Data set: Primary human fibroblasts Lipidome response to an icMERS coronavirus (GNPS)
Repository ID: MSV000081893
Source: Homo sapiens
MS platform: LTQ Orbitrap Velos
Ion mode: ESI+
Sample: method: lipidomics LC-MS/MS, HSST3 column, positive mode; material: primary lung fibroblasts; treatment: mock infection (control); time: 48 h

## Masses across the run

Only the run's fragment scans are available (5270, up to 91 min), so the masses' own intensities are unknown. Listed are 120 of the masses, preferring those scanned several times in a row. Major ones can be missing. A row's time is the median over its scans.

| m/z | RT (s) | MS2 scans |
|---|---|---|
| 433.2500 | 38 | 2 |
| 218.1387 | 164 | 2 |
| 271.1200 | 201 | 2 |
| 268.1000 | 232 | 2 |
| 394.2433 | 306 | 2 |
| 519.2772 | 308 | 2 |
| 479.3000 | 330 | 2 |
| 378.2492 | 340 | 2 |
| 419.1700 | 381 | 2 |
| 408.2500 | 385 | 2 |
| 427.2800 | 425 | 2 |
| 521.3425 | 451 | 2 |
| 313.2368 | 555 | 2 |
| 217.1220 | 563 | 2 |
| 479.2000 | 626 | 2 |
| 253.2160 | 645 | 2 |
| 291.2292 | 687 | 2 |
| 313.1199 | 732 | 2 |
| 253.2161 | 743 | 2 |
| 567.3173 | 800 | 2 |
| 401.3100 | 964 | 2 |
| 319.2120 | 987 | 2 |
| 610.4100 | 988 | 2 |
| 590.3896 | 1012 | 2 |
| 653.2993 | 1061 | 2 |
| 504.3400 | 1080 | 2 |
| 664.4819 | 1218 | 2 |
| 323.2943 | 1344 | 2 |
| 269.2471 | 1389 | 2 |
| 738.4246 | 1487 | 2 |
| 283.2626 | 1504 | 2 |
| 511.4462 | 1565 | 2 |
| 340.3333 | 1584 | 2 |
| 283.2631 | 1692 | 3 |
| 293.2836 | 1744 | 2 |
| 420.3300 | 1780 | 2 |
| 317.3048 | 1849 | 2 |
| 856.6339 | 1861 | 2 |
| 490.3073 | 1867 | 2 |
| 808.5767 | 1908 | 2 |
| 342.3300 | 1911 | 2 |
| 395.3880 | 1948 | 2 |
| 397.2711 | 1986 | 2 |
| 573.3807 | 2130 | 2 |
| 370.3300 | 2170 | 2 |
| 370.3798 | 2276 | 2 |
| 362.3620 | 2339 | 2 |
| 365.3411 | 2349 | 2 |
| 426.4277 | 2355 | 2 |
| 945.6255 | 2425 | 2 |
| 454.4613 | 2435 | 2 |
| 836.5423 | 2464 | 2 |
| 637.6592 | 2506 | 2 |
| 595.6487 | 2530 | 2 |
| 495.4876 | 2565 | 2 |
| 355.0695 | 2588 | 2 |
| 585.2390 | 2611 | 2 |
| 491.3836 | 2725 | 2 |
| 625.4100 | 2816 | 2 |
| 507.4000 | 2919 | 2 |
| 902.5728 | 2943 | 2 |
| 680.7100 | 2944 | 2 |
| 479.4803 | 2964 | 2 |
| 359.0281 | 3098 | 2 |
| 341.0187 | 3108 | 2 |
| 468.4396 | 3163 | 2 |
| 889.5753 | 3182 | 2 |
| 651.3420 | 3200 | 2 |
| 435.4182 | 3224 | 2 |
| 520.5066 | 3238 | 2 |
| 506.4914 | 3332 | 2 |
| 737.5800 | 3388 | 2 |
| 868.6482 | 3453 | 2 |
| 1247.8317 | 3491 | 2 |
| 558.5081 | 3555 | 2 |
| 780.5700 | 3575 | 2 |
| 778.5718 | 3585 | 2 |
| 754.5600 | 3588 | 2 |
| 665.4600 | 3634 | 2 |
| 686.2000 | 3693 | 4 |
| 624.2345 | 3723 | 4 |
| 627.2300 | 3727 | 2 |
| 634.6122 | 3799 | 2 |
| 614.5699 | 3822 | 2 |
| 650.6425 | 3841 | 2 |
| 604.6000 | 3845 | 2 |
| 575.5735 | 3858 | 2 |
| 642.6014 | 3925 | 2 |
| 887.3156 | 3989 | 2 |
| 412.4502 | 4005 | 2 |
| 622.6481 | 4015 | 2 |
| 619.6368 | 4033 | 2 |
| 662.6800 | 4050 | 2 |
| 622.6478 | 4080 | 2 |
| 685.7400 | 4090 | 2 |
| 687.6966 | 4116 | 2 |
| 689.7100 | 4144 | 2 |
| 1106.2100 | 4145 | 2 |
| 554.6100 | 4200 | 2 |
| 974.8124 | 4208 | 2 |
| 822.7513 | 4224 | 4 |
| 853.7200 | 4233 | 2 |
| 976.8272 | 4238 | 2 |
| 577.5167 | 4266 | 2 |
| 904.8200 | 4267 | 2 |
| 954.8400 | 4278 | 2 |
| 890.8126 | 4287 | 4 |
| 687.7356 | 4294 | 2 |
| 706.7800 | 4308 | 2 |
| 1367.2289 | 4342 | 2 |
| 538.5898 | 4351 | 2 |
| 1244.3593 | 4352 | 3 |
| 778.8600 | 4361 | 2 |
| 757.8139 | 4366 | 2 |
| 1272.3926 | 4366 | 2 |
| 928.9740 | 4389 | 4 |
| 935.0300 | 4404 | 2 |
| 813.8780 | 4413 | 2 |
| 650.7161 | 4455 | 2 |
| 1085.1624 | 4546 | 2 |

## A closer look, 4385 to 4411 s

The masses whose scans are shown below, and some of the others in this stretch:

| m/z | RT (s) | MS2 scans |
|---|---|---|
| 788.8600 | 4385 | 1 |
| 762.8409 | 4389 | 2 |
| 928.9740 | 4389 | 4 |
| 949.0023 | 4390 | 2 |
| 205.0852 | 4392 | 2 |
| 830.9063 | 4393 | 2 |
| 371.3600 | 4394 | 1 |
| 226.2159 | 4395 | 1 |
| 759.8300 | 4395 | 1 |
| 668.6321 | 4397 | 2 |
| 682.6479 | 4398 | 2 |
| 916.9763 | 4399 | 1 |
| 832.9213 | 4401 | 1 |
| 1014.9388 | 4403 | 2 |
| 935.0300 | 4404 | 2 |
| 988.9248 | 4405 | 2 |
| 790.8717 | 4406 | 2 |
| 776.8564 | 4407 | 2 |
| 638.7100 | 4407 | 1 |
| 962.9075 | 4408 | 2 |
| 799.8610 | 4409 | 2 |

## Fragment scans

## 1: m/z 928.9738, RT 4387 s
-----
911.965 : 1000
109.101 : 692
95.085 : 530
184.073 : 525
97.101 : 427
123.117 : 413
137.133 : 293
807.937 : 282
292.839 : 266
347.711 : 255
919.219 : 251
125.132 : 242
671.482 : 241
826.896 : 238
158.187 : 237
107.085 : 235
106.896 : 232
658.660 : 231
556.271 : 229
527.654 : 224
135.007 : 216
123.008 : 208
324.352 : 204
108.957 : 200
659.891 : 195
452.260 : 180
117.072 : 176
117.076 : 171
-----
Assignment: Small ions: 137.133 C10H17+, 125.132 C9H17+, 123.117 C9H15+, 109.101 C8H13+, 107.085 C8H11+, 97.101 C7H13+, 95.085 C7H11+. No formula scored well. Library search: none.

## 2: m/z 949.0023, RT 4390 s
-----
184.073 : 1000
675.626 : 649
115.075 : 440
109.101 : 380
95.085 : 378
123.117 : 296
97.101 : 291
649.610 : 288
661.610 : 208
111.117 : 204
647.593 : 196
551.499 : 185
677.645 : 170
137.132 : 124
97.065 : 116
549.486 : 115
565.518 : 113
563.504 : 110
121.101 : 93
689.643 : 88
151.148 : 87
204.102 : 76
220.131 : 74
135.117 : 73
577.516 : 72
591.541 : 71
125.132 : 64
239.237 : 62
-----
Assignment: Small ions: 151.148 C11H19+, 137.132 C10H17+, 135.117 C10H15+, 125.132 C9H17+, 123.117 C9H15+, 121.101 C9H13+, 111.117 C8H15+, 109.101 C8H13+, 97.101 C7H13+, 95.085 C7H11+. No formula scored well. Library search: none.

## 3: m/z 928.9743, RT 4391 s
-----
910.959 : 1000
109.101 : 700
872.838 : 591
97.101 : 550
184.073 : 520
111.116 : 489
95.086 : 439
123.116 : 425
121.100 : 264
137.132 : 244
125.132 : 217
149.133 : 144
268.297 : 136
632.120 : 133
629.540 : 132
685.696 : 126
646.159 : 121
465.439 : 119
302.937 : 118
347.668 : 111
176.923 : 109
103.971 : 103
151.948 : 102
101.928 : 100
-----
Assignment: Precursor loses H2O to 910.959. Small ions: 149.133 C11H17+, 125.132 C9H17+, 123.116 C9H15+, 111.116 C8H15+, 109.101 C8H13+, 97.101 C7H13+, 95.086 C7H11+. No formula scored well. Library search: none.

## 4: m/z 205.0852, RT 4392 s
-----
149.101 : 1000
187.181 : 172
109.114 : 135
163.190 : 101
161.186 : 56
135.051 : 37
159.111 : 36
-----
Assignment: Composition C12H13O3+; not identified further. This scan alone may not settle the call. Some main peaks are unassigned, so the spectrum may be mixed.

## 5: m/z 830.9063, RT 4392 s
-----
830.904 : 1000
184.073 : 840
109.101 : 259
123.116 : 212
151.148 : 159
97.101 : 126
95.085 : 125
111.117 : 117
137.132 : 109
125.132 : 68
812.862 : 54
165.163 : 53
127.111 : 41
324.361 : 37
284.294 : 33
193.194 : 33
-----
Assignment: Small ions: 165.163 C12H21+, 151.148 C11H19+, 137.132 C10H17+, 125.132 C9H17+, 123.116 C9H15+, 111.117 C8H15+, 109.101 C8H13+, 97.101 C7H13+, 95.085 C7H11+. No formula scored well. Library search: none.

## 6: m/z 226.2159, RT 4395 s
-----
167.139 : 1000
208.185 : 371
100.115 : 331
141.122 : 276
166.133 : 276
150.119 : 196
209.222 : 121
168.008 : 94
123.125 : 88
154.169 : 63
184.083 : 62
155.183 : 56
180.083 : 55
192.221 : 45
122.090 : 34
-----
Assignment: Best ion formula, uncertain: C14H28NO+. Some main peaks are unassigned, so the spectrum may be mixed.

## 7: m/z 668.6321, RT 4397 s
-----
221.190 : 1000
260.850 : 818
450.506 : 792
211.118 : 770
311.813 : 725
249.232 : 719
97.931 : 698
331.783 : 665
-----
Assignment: Best ion formula, uncertain: C45H82NO2+.

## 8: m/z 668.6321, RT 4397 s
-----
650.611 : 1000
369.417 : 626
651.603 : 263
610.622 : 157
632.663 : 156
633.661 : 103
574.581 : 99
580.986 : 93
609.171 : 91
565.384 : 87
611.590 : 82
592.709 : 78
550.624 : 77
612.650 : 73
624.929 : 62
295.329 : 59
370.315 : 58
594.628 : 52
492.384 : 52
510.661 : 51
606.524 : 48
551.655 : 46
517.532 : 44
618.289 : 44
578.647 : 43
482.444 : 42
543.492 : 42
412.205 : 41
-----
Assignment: Best ion formula, uncertain: C45H82NO2+. This scan alone may not settle the call.

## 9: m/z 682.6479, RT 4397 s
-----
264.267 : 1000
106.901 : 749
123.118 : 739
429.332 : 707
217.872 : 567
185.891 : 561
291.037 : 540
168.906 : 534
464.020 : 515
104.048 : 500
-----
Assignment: Best ion formula, uncertain: C46H84NO2+.

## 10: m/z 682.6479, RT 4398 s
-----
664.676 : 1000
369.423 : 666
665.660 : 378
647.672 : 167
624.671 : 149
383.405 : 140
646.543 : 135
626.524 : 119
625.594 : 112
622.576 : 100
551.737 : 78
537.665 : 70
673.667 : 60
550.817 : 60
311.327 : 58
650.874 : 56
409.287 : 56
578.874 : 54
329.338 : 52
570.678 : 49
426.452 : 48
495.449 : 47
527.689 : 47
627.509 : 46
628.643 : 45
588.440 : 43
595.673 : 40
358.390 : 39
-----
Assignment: Best ion formula, uncertain: C46H84NO2+. This scan alone may not settle the call.

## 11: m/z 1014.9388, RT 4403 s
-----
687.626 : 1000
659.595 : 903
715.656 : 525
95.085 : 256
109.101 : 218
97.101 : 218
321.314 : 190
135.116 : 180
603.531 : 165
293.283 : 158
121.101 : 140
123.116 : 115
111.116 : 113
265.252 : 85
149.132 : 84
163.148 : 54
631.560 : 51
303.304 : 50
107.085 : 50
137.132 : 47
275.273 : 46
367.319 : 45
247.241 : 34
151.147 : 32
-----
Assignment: Lipid: TG 62:3 (C65H120O6, [M+NH4]+).
Peak formulas, by exact mass: 95.085 C7H11+; 97.101 C7H13+; 107.085 C8H11+; 109.101 C8H13+; 111.116 C8H15+; 121.101 C9H13+; 123.116 C9H15+; 135.116 C10H15+; 137.132 C10H17+; 149.132 C11H17+; 163.148 C12H19+; 265.252 C18H33O+; 275.273 C20H35+; 293.283 C20H37O+; 303.304 C22H39+; 321.314 C22H41O+; 367.319 C23H43O3+; 603.531 C39H71O4+; 631.560 C41H75O4+; 659.595 C43H79O4+; 687.626 C45H83O4+; 715.656 C47H87O4+

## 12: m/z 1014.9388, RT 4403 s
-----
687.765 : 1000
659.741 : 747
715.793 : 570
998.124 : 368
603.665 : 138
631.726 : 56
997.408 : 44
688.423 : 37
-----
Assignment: Composition C65H124NO6+; not identified further. Confidence 0.96.
Peak formulas, by exact mass: 659.741 C47H95+

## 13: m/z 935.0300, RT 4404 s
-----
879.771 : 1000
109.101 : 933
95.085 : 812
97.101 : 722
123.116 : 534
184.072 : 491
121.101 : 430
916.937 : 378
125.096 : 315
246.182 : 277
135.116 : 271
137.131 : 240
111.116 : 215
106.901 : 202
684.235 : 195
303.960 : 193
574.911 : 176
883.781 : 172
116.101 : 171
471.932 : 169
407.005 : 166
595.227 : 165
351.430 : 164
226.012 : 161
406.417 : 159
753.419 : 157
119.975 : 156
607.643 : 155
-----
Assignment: Small ions: 135.116 C10H15+, 123.116 C9H15+, 121.101 C9H13+, 111.116 C8H15+, 109.101 C8H13+, 97.101 C7H13+, 95.085 C7H11+. No formula scored well. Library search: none.

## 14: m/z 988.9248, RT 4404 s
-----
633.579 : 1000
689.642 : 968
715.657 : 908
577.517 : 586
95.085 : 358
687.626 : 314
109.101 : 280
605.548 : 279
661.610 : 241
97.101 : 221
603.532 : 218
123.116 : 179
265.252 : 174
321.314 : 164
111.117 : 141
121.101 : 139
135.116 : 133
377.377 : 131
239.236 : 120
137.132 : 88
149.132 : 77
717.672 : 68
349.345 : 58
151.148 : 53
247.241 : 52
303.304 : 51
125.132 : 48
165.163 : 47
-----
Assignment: Level 3: TG 60:2 | C63H118O6 | [M+NH4]+.
Peak formulas, by exact mass: 95.085 C7H11+; 97.101 C7H13+; 109.101 C8H13+; 111.117 C8H15+; 121.101 C9H13+; 123.116 C9H15+; 125.132 C9H17+; 135.116 C10H15+; 137.132 C10H17+; 149.132 C11H17+; 151.148 C11H19+; 165.163 C12H21+; 239.236 C16H31O+; 247.241 C18H31+; 265.252 C18H33O+; 303.304 C22H39+; 321.314 C22H41O+; 349.345 C24H45O+; 377.377 C26H49O+; 577.517 C37H69O4+; 603.532 C39H71O4+; 605.548 C39H73O4+; 633.579 C41H77O4+; 661.610 C43H81O4+; 687.626 C45H83O4+; 689.642 C45H85O4+; 715.657 C47H87O4+; 717.672 C47H89O4+

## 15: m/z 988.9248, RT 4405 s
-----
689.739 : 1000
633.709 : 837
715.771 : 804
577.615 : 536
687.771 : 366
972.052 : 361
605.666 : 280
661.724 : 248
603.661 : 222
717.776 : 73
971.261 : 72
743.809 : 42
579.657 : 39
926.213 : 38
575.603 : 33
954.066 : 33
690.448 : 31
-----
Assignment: Best ion formula, uncertain: C63H122NO6+. Confidence 0.71.
Peak formulas, by exact mass: 661.724 C46H93O+; 687.771 C49H99+; 715.771 C50H99O+

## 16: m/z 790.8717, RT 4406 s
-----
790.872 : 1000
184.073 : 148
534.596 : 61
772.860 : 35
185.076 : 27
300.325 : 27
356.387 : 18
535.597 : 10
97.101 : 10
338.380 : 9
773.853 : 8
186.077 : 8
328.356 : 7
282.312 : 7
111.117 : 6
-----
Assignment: Precursor loses H2O to 772.860. Small ions: 97.101 C7H13+. No formula scored well. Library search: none.

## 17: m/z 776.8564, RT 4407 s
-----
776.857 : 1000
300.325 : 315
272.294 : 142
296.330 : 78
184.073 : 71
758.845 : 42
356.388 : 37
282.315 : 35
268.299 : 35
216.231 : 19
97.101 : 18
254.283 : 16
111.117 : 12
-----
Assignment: Precursor loses H2O to 758.845. Small ions: 97.101 C7H13+. No formula scored well. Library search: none.

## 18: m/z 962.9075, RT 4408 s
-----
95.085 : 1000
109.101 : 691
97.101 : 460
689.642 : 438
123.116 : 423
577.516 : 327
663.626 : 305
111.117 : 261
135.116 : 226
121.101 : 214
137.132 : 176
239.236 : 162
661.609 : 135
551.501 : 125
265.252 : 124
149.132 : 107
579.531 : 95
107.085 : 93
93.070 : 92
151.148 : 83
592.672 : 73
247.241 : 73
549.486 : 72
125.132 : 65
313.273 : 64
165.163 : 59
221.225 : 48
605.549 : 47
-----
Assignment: [M+NH4]+ of TG 58:1, C61H116O6 (rule-based lipid annotation).
Peak formulas, by exact mass: 93.070 C7H9+; 95.085 C7H11+; 97.101 C7H13+; 107.085 C8H11+; 109.101 C8H13+; 111.117 C8H15+; 121.101 C9H13+; 123.116 C9H15+; 125.132 C9H17+; 135.116 C10H15+; 137.132 C10H17+; 149.132 C11H17+; 151.148 C11H19+; 165.163 C12H21+; 221.225 C16H29+; 239.236 C16H31O+; 247.241 C18H31+; 265.252 C18H33O+; 313.273 C19H37O3+; 549.486 C35H65O4+; 551.501 C35H67O4+; 577.516 C37H69O4+; 579.531 C37H71O4+; 592.672 C41H86N+; 605.549 C39H73O4+; 661.609 C43H81O4+; 663.626 C43H83O4+; 689.642 C45H85O4+

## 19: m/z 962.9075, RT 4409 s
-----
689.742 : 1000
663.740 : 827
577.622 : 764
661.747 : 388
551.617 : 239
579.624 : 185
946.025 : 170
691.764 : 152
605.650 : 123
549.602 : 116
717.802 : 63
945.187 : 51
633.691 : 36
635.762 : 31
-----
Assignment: Best ion formula, uncertain: C61H120NO6+. Confidence 0.88.
Peak formulas, by exact mass: 577.622 C40H81O+; 663.740 C46H95O+; 691.764 C48H99O+

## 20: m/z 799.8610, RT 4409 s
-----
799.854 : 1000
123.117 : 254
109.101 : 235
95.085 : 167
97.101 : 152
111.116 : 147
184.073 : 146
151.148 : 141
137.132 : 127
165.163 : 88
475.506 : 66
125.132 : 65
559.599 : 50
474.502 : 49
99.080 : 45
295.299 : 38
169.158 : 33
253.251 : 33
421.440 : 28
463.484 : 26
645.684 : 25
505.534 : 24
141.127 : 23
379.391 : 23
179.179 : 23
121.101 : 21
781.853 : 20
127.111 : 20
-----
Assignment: Small ions: 151.148 C11H19+, 137.132 C10H17+, 125.132 C9H17+, 123.117 C9H15+, 121.101 C9H13+, 111.116 C8H15+, 109.101 C8H13+, 97.101 C7H13+, 95.085 C7H11+. No formula scored well. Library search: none.

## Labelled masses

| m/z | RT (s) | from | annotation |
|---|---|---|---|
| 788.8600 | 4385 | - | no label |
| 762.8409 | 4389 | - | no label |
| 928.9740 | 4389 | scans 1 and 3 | no label |
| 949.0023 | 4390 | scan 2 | no label |
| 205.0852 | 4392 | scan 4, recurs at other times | probably C12H13O3+ (the spectrum may be mixed) (perhaps background, or a peak's tail) |
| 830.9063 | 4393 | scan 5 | no label |
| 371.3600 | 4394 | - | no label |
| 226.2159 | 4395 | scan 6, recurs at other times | tentatively C14H28NO+ (the spectrum may be mixed) (perhaps background, or a peak's tail) |
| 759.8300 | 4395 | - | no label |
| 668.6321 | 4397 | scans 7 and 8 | tentatively C45H82NO2+ |
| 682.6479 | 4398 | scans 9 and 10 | tentatively C46H84NO2+ |
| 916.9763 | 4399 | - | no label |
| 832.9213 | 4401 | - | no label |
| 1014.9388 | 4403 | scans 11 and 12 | TG 62:3, C65H120O6 [M+NH4]+ |
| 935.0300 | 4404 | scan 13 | no label |
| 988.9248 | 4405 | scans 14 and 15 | TG 60:2, C63H118O6 [M+NH4]+ |
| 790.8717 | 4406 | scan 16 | no label |
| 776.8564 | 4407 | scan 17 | no label |
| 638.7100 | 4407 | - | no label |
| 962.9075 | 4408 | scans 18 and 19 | TG 58:1, C61H116O6 [M+NH4]+ |
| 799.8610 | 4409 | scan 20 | no label |